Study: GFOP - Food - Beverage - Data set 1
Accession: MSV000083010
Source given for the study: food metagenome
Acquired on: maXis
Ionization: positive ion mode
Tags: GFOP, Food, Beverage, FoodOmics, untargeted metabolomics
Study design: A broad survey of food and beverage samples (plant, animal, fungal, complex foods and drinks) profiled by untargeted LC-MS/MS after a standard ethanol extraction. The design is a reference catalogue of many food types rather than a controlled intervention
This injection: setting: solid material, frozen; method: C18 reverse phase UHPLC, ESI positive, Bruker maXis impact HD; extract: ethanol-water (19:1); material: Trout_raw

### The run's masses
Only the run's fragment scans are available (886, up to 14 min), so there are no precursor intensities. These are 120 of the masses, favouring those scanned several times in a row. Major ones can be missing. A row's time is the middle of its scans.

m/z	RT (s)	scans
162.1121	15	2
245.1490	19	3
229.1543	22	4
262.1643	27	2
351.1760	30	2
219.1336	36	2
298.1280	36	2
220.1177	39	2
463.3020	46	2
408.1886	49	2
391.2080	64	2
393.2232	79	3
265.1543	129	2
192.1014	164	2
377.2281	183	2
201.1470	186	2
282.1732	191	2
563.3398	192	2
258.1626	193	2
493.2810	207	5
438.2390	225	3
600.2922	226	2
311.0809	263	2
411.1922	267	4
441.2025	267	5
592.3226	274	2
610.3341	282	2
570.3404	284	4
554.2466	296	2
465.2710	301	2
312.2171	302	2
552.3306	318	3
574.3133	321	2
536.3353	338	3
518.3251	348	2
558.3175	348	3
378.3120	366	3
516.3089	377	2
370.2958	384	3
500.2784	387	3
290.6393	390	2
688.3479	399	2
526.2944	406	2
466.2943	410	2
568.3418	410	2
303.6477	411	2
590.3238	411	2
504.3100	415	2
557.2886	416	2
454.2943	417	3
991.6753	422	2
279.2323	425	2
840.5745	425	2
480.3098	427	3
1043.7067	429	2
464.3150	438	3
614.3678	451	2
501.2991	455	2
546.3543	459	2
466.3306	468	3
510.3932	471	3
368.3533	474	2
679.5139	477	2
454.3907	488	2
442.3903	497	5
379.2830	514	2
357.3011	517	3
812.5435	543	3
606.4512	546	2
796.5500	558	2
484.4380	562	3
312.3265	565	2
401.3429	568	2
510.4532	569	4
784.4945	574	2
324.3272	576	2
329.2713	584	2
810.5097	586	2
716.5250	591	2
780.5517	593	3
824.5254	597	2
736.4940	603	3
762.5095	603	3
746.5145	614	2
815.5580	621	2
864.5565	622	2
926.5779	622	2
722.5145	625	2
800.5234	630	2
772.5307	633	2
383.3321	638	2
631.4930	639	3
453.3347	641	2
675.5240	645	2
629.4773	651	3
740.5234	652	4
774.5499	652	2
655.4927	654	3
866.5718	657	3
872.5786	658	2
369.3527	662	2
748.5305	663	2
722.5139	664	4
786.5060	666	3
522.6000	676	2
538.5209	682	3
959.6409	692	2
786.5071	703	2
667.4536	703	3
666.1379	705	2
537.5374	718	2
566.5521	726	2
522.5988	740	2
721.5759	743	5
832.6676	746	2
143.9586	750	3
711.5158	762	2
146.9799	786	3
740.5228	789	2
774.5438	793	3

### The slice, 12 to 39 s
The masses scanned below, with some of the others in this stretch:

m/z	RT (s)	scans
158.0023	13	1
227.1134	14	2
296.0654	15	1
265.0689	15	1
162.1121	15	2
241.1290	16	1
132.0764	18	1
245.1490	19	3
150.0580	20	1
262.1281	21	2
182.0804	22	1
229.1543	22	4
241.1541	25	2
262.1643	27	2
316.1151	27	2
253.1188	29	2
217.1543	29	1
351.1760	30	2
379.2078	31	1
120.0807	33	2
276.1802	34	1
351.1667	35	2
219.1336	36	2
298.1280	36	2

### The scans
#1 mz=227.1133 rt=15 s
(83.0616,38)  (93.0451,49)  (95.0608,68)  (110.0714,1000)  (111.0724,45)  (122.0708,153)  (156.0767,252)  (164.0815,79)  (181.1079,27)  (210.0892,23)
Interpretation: Neutral formula C9H14N4O3 ([M+H]+); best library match Carnosine, SMILES c1ncc(CC(N=C(O)CCN)C(=O)O)[nH]1.
Peaks: m/z 181.1079 C8H13N4O+; m/z 164.0815 C8H10N3O+; m/z 156.0767 C6H10N3O2+; m/z 122.0708 C6H8N3+; m/z 110.0714 C5H8N3+ histidine immonium; m/z 95.0608 C5H7N2+; m/z 93.0451 C5H5N2+; m/z 83.0616 C4H7N2+

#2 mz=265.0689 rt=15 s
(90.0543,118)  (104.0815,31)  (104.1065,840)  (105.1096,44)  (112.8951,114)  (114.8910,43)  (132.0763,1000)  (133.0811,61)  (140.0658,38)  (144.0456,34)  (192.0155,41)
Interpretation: Elutes with scan 1, and together they fit one molecule, C9H14N4O3, as [M+H]+ there and [M+K]+ here. Without that clue: By mass alone: 104.1065 C5H14NO+, 90.0543 C3H8NO2+. Possible markers: 104.1065 (choline).

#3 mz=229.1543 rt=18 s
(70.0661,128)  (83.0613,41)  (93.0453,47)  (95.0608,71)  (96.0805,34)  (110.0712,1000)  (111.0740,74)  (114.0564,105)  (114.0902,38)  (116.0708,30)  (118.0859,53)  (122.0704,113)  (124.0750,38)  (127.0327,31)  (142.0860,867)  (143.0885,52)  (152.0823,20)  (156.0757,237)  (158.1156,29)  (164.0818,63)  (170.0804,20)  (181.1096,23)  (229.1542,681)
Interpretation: Ion formula C11H21N2O3+; adduct and structure open.

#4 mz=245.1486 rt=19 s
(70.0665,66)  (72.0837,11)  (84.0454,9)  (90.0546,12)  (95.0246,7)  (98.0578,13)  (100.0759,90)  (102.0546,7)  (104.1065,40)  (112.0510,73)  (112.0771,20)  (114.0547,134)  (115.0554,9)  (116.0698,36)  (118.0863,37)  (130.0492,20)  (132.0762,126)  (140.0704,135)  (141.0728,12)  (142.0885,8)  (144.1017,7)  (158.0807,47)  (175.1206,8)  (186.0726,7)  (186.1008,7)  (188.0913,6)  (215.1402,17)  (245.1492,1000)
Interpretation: C11H21N2O4+; most likely C11H21N2O4 as [M]+. No structure assigned. Confidence 0.86.
Ranked candidates for C11H21N2O4 [M]+: C[N+](C)(C)C(CO)C(=O)N1CCCC1C(=O)O (in silico) 18%; not listed 82%
Peaks: m/z 245.1492 C11H21N2O4+ (precursor); m/z 215.1402 C10H19N2O3+; m/z 188.0913 C8H14NO4+; m/z 158.0807 C7H12NO3+; m/z 144.1017 C7H14NO2+; m/z 140.0704 C7H10NO2+; m/z 130.0492 C5H8NO3+; m/z 118.0863 C5H12NO2+; m/z 116.0698 C5H10NO2+; m/z 114.0547 C5H8NO2+; m/z 104.1065 C5H14NO+; m/z 102.0546 C4H8NO2+; m/z 100.0759 C5H10NO+; m/z 95.0246 C4H3N2O+; m/z 90.0546 C3H8NO2+; m/z 84.0454 C4H6NO+

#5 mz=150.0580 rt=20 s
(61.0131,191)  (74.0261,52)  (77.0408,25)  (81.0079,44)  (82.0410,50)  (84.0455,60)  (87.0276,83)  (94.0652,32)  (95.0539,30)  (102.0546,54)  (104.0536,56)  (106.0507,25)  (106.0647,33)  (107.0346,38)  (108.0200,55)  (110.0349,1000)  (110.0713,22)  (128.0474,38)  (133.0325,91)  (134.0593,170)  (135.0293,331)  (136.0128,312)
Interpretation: Tentative composition C5H12NO2S+. Some main peaks are unassigned, so the spectrum may be mixed.

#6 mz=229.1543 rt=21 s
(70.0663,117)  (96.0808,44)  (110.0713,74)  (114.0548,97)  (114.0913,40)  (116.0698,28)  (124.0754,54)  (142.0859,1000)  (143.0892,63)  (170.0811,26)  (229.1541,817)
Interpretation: Tentatively Tmap, CC(C(=O)N1CCCC1C(=O)[O-])[N+](C)(C)C (C11H21N2O3, [M]+). Confidence 0.69.
Ranked candidates: Tmap, CC(C(=O)N1CCCC1C(=O)[O-])[N+](C)(C)C as [M]+ 69%; C[N+](C)(C)CCC(=O)N1CCCC1C(=O)O as [M]+ (in silico) 3%; not listed 28%
Peaks: m/z 229.1541 C11H21N2O3+ (precursor); m/z 142.0859 C7H12NO2+; m/z 124.0754 C7H10NO+; m/z 114.0913 C6H12NO+; m/z 114.0548 C5H8NO2+; m/z 96.0808 C6H10N+; m/z 70.0663 C4H8N+

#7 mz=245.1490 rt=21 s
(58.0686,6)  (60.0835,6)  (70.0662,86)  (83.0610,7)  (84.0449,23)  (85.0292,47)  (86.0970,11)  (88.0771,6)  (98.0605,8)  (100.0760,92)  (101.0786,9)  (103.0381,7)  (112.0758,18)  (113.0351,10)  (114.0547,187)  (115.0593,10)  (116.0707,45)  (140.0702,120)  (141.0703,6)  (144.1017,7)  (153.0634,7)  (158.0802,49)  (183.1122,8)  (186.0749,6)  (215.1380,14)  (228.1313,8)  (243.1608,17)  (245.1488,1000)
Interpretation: C11H21N2O4+; most likely C11H21N2O4 as [M]+. No structure assigned. Confidence 0.91.
Ranked candidates for C11H21N2O4 [M]+: C[N+](C)(C)C(CO)C(=O)N1CCCC1C(=O)O (in silico) 18%; not listed 82%
Peaks: m/z 245.1488 C11H21N2O4+ (precursor); m/z 215.1380 C10H19N2O3+; m/z 183.1122 C9H15N2O2+; m/z 140.0702 C7H10NO2+; m/z 116.0707 C5H10NO2+; m/z 114.0547 C5H8NO2+; m/z 113.0351 C4H5N2O2+; m/z 112.0758 C6H10NO+; m/z 100.0760 C5H10NO+; m/z 98.0605 C5H8NO+; m/z 86.0970 C5H12N+; m/z 85.0292 C4H5O2+; m/z 84.0449 C4H6NO+; m/z 70.0662 C4H8N+

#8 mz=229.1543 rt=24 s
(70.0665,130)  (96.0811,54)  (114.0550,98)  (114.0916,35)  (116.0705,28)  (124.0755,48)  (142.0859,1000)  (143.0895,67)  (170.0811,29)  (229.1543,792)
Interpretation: Tentatively Tmap, CC(C(=O)N1CCCC1C(=O)[O-])[N+](C)(C)C (C11H21N2O3, [M]+). Confidence 0.69.
Ranked candidates: Tmap, CC(C(=O)N1CCCC1C(=O)[O-])[N+](C)(C)C as [M]+ 69%; C[N+](C)(C)CCC(=O)N1CCCC1C(=O)O as [M]+ (in silico) 3%; not listed 28%
Peaks: m/z 229.1543 C11H21N2O3+ (precursor); m/z 142.0859 C7H12NO2+; m/z 124.0755 C7H10NO+; m/z 114.0550 C5H8NO2+; m/z 96.0811 C6H10N+

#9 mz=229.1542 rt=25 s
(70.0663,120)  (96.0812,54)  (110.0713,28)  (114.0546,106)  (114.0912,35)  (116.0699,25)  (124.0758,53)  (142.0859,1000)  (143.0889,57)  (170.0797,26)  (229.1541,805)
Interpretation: Tentatively Tmap, CC(C(=O)N1CCCC1C(=O)[O-])[N+](C)(C)C (C11H21N2O3, [M]+). Confidence 0.69.
Ranked candidates: Tmap, CC(C(=O)N1CCCC1C(=O)[O-])[N+](C)(C)C as [M]+ 69%; C[N+](C)(C)CCC(=O)N1CCCC1C(=O)O as [M]+ (in silico) 3%; not listed 28%
Peaks: m/z 229.1541 C11H21N2O3+ (precursor); m/z 142.0859 C7H12NO2+; m/z 124.0758 C7H10NO+; m/z 114.0546 C5H8NO2+; m/z 96.0812 C6H10N+; m/z 70.0663 C4H8N+

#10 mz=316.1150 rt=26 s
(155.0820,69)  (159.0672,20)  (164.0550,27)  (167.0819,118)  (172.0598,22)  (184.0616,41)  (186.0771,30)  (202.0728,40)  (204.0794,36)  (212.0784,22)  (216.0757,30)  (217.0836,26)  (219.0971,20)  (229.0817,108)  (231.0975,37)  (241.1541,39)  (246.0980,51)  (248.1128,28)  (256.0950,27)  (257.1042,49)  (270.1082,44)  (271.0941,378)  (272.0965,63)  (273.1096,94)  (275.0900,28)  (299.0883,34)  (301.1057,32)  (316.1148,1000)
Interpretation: Formula candidates: C12H18N3O7+, score 0.60; C13H22N3O2S2+, score 0.38. The first would be C12H17N3O7 as [M+H]+. If C12H18N3O7+: fragment formulas: 299.0883 C12H15N2O7+, 273.1096 C11H17N2O6+, 271.0941 C11H15N2O6+, 270.1082 C11H16N3O5+, 248.1128 C10H18NO6+, 246.0980 C10H16NO6+, 231.0975 C9H15N2O5+, 229.0817 C9H13N2O5+, 219.0971 C8H15N2O5+, 217.0836 C8H13N2O5+, 216.0757 C11H10N3O2+, 186.0771 C8H12NO4+, 172.0598 C7H10NO4+, 167.0819 C8H11N2O2+, 164.0550 C5H10NO5+, 155.0820 C7H11N2O2+. Mass differences fit HNCO to 273.1096, CH3NO to 271.0941, CH2O2 to 270.1082.

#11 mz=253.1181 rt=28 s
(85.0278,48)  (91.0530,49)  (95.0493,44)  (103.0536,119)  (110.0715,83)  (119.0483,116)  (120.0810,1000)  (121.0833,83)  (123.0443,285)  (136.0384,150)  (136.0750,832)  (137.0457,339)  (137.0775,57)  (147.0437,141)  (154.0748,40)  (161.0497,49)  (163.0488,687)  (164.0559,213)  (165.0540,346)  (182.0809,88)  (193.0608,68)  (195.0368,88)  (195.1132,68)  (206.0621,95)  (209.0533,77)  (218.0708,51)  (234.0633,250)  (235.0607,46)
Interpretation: C12H17N2O4+; most likely C12H16N2O4 as [M+H]+. No structure assigned. Confidence 0.76. Likely class: Carboxylic acids and derivatives.
Ranked candidates for C12H16N2O4 [M+H]+: CC(N)C(=O)NC(Cc1ccc(O)cc1)C(=O)O 23%; H-Beta-Ala-Tyr-OH, NCCC(=O)NC(Cc1ccc(O)cc1)C(=O)O 8%; not listed 69%
Peaks: m/z 195.1132 C10H15N2O2+; m/z 193.0608 C9H9N2O3+; m/z 182.0809 C9H12NO3+; m/z 165.0540 C9H9O3+; m/z 147.0437 C9H7O2+; m/z 136.0750 C8H10NO+; m/z 136.0384 C7H6NO2+; m/z 123.0443 C7H7O2+; m/z 120.0810 C8H10N+; m/z 119.0483 C8H7O+; m/z 103.0536 C8H7+; m/z 95.0493 C6H7O+; m/z 85.0278 C4H5O2+

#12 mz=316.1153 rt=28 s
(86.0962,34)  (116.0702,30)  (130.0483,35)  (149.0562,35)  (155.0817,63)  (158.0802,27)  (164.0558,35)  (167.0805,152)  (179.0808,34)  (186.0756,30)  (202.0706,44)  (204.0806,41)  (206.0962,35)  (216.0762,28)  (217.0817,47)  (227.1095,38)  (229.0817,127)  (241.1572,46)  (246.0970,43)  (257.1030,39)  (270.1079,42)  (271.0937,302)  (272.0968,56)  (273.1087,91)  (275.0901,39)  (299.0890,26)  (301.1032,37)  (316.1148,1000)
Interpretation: Formula candidates: C12H18N3O7+, score 0.53; C13H22N3O2S2+, score 0.46. The first would be C12H17N3O7 as [M+H]+. If C12H18N3O7+: assigned product ions: 299.0890 C12H15N2O7+, 273.1087 C11H17N2O6+, 271.0937 C11H15N2O6+, 270.1079 C11H16N3O5+, 246.0970 C10H16NO6+, 229.0817 C9H13N2O5+, 217.0817 C8H13N2O5+, 216.0762 C11H10N3O2+, 202.0706 C8H12NO5+, 186.0756 C8H12NO4+, 179.0808 C9H11N2O2+, 167.0805 C8H11N2O2+, 164.0558 C5H10NO5+, 158.0802 C7H12NO3+, 155.0817 C7H11N2O2+, 149.0562 C4H9N2O4+, 116.0702 C5H10NO2+, 86.0962 C5H12N+. Mass differences fit HNCO to 273.1087, CH3NO to 271.0937, CH2O2 to 270.1079.

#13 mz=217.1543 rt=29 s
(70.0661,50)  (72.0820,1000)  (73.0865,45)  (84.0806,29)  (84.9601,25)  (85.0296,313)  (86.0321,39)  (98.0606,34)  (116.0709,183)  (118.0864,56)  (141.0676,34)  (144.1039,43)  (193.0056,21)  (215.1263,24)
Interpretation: Ion formula C10H21N2O3+; adduct and structure open. This scan alone may not settle the call.

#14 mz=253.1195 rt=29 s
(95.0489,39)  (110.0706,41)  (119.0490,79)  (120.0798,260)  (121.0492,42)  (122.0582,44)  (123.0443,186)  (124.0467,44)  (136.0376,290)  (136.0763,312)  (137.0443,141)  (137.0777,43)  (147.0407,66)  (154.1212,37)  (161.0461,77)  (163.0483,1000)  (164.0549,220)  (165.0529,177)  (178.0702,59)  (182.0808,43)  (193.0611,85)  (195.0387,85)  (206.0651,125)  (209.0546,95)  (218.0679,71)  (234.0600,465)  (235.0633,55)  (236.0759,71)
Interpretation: Tentative composition C12H17N2O4+. This scan alone may not settle the call. Some main peaks are unassigned, so the spectrum may be mixed.

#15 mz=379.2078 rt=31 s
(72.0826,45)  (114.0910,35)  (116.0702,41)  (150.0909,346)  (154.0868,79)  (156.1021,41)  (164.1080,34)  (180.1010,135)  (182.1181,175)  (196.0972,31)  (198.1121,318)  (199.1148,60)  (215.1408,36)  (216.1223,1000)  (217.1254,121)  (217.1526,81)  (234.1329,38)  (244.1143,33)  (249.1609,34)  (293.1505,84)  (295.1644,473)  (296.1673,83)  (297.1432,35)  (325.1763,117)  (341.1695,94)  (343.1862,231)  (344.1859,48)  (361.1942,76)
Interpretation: C16H31N2O8+; most likely C16H30N2O8 as [M+H]+. No structure assigned. Confidence 0.99. Likely class: Carboxylic acids and derivatives.
Ranked candidates for C16H30N2O8 [M+H]+: CC(C)C(NC(=O)C(NCC(=O)C(O)C(O)C(O)CO)C(C)C)C(=O)O (in silico) 10%; CC(C)C(NC(=O)C(NCC1(O)OCC(O)C(O)C1O)C(C)C)C(=O)O (in silico) 4%; not listed 86%
Peaks: m/z 343.1862 C16H27N2O6+; m/z 325.1763 C16H25N2O5+; m/z 295.1644 C15H23N2O4+; m/z 293.1505 C15H21N2O4+; m/z 216.1223 C10H18NO4+; m/z 198.1121 C10H16NO3+; m/z 182.1181 C10H16NO2+; m/z 180.1010 C10H14NO2+; m/z 156.1021 C8H14NO2+; m/z 154.0868 C8H12NO2+; m/z 150.0909 C9H12NO+; m/z 116.0702 C5H10NO2+

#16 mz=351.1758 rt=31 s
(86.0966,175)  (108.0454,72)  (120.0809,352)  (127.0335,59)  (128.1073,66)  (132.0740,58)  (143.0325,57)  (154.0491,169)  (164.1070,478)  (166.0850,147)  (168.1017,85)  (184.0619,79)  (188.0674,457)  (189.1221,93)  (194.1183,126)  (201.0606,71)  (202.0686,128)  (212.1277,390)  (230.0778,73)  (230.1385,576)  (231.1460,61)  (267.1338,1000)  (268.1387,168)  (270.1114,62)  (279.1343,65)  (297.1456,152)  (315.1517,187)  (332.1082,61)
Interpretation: Tentative composition C14H27N2O8+. Confidence 0.54.
Peaks: m/z 297.1456 C14H21N2O5+; m/z 279.1343 C14H19N2O4+; m/z 267.1338 C13H19N2O4+; m/z 230.1385 C11H20NO4+; m/z 212.1277 C11H18NO3+; m/z 201.0606 C5H13O8+; m/z 194.1183 C11H16NO2+; m/z 168.1017 C9H14NO2+; m/z 164.1070 C10H14NO+; m/z 154.0491 C7H8NO3+; m/z 128.1073 C7H14NO+; m/z 120.0809 C8H10N+; m/z 108.0454 C6H6NO+; m/z 86.0966 C5H12N+

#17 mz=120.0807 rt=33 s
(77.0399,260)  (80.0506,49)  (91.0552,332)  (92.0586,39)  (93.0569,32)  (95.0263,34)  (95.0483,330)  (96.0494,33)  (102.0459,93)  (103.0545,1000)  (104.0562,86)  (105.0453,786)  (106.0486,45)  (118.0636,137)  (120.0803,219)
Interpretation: Ion formula C8H10N+; adduct and structure open. This scan alone may not settle the call.

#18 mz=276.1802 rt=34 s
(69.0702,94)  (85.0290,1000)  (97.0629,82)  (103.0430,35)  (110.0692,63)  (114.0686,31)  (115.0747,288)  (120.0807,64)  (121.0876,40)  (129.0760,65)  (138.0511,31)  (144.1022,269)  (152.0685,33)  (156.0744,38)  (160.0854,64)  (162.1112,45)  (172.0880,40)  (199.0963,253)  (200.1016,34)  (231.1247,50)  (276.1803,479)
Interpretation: acylcarnitine; CAR 6:0;O; C13H25NO5; [M+H]+.
Peaks: m/z 276.1803 C13H26NO5+ (precursor); m/z 199.0963 C10H15O4+; m/z 144.1022 C7H14NO2+; m/z 120.0807 C8H10N+; m/z 115.0747 C6H11O2+; m/z 85.0290 C4H5O2+; m/z 69.0702 C5H9+

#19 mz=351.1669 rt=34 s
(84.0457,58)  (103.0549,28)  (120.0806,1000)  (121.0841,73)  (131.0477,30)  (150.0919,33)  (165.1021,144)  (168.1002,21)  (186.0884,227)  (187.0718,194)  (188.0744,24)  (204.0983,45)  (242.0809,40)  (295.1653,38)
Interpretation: Likely Phe-Gln-Gly, NC(=O)CCC(NC(=O)C(N)Cc1ccccc1)C(=O)NCC(=O)O or a close isomer (C16H22N4O5, [M+H]+). Confidence 0.76.
Peaks: m/z 242.0809 C14H12NO3+; m/z 204.0983 C7H14N3O4+; m/z 187.0718 C7H11N2O4+; m/z 186.0884 C7H12N3O3+; m/z 165.1021 C9H13N2O+; m/z 120.0806 C8H10N+

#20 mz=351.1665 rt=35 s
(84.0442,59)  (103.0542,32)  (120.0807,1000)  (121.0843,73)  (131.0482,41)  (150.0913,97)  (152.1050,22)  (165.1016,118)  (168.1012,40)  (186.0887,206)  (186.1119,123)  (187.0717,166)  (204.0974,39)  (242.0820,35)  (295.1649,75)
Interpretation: Likely Phe-Gln-Gly, NC(=O)CCC(NC(=O)C(N)Cc1ccccc1)C(=O)NCC(=O)O or a close isomer (C16H22N4O5, [M+H]+). Confidence 0.76.
Peaks: m/z 295.1649 C15H23N2O4+; m/z 187.0717 C7H11N2O4+; m/z 186.1119 C9H16NO3+; m/z 168.1012 C9H14NO2+; m/z 165.1016 C9H13N2O+; m/z 150.0913 C9H12NO+; m/z 120.0807 C8H10N+; m/z 84.0442 C4H6NO+

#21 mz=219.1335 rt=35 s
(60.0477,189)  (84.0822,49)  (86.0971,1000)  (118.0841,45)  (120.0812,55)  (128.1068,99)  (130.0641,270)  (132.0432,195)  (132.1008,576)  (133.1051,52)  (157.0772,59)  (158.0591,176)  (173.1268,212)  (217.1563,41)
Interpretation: Ion formula C9H19N2O4+; adduct and structure open. This scan alone may not settle the call.

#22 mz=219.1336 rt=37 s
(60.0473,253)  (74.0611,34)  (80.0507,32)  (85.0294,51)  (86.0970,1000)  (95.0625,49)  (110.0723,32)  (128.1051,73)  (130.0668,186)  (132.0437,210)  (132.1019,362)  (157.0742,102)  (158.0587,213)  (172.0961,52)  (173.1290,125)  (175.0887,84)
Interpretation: C9H19N2O4+; most likely C9H18N2O4 as [M+H]+. No structure assigned. Confidence 0.98.
Peaks: m/z 173.1290 C8H17N2O2+; m/z 172.0961 C8H14NO3+; m/z 132.1019 C6H14NO2+; m/z 86.0970 C5H12N+; m/z 85.0294 C4H5O2+

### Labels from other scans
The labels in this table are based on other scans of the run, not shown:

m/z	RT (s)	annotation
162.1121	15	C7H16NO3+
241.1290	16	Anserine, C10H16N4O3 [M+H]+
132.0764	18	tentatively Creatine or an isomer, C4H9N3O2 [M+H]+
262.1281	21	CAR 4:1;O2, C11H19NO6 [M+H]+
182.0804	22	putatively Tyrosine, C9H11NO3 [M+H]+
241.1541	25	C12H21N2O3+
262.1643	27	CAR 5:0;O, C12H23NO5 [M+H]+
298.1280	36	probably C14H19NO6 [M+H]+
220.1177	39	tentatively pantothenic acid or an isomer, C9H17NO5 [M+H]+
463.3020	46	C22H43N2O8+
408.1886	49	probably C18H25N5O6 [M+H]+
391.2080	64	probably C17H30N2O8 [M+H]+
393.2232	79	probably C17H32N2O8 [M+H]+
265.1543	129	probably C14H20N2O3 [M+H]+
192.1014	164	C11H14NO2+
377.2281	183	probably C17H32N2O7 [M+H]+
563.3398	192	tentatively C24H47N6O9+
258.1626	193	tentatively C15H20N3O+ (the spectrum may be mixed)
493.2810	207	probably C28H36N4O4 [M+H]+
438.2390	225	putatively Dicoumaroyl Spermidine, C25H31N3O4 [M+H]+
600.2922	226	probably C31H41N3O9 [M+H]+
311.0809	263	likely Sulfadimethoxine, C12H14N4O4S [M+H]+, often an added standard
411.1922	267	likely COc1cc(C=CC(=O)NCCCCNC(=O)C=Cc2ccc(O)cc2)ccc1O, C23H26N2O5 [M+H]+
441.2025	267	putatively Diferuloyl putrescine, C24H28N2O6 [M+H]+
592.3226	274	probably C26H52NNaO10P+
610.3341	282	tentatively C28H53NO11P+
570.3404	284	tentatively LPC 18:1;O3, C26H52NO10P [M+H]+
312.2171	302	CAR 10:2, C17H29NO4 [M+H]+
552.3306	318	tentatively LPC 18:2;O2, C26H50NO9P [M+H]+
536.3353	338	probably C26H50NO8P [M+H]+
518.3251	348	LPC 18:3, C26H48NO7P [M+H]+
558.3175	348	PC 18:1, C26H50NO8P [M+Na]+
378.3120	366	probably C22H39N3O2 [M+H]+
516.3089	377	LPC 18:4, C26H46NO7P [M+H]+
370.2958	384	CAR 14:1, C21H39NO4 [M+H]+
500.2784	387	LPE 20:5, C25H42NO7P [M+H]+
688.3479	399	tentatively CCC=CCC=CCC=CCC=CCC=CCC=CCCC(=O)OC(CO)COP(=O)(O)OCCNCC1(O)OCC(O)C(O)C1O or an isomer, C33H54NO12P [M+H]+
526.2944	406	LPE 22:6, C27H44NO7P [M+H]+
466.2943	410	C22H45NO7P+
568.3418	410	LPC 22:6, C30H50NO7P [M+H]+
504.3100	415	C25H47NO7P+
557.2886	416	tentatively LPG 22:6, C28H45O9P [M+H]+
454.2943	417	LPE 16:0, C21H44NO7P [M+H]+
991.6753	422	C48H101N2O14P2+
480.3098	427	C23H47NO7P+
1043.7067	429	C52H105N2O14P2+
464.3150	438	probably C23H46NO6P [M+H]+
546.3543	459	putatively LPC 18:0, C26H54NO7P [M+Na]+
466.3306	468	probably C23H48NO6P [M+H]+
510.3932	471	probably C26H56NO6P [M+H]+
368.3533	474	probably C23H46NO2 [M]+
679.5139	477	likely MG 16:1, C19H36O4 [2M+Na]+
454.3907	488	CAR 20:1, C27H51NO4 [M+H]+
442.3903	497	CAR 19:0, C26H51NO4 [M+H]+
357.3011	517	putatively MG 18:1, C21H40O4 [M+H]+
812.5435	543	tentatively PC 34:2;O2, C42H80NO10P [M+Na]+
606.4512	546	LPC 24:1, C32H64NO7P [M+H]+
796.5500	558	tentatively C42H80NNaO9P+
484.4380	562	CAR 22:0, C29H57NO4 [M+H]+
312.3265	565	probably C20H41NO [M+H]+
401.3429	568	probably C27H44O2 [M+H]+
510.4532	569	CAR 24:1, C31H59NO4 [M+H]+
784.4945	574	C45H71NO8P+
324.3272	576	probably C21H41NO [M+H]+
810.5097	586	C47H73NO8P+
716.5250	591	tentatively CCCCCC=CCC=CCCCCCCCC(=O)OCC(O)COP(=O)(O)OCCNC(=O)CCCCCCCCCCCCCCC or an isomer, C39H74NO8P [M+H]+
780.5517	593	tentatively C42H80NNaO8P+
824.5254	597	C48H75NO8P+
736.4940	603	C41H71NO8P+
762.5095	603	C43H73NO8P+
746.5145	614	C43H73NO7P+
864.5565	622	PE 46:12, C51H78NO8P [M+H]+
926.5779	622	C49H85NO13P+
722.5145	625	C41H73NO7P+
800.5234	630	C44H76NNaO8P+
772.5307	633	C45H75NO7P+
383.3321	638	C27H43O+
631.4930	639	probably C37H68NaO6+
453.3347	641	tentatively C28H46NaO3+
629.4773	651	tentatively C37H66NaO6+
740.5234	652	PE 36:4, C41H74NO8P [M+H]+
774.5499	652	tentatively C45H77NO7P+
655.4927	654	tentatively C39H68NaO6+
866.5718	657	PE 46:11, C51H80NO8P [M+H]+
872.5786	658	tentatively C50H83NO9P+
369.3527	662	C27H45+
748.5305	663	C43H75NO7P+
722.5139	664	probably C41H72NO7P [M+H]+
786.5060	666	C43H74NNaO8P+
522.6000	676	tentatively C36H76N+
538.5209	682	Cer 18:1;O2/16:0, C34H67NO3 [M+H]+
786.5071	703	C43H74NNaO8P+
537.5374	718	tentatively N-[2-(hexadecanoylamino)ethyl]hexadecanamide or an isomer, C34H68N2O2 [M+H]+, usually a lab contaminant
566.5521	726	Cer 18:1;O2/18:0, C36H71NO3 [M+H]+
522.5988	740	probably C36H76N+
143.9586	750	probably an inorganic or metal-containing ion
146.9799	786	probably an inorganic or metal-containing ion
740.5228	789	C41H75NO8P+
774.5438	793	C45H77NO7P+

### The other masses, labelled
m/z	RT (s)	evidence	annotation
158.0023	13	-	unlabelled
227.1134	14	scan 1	putatively Carnosine, C9H14N4O3 [M+H]+
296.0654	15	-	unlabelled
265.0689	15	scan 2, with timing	probably [M+K]+ of the molecule that gives 227.1134 (putatively Carnosine)
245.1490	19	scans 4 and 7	probably C11H21N2O4 [M]+
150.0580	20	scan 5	tentatively C5H12NO2S+ (the spectrum may be mixed)
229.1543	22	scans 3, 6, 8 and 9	tentatively Tmap, C11H21N2O3 [M]+
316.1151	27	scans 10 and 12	unlabelled
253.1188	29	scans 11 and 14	probably C12H16N2O4 [M+H]+
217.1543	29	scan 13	probably C10H21N2O3+
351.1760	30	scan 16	tentatively C14H27N2O8+
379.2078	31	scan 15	probably C16H30N2O8 [M+H]+
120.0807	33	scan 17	probably C8H10N+
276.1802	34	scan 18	CAR 6:0;O, C13H25NO5 [M+H]+
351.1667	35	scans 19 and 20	likely Phe-Gln-Gly or an isomer, C16H22N4O5 [M+H]+
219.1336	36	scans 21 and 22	probably C9H18N2O4 [M+H]+
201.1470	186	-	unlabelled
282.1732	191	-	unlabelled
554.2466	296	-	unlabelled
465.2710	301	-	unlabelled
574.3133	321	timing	probably [M+Na]+ of the molecule that gives 552.3306 (tentatively LPC 18:2;O2)
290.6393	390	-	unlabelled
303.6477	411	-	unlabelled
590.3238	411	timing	probably [M+Na]+ of the molecule that gives 568.3418 (LPC 22:6)
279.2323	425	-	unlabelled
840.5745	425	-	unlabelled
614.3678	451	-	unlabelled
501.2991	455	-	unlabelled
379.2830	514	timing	probably [M+Na]+ of the molecule that gives 357.3011 (putatively MG 18:1)
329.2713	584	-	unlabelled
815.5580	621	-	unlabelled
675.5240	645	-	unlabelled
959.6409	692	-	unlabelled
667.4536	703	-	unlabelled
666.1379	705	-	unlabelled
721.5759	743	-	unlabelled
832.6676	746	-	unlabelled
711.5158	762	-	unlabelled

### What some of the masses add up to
- At 14 s, 2 masses probably come from one molecule, putatively Carnosine (C9H14N4O3): 227.1134 [M+H]+ and 265.0689 [M+K]+.
- At 318 s, 2 masses probably come from one molecule, tentatively LPC 18:2;O2 (C26H50NO9P): 552.3306 [M+H]+ and 574.3133 [M+Na]+.
- At 410 s, 2 masses probably come from one molecule, LPC 22:6 (C30H50NO7P): 568.3418 [M+H]+ and 590.3238 [M+Na]+.
- At 517 s, 2 masses probably come from one molecule, putatively MG 18:1 (C21H40O4): 357.3011 [M+H]+ and 379.2830 [M+Na]+.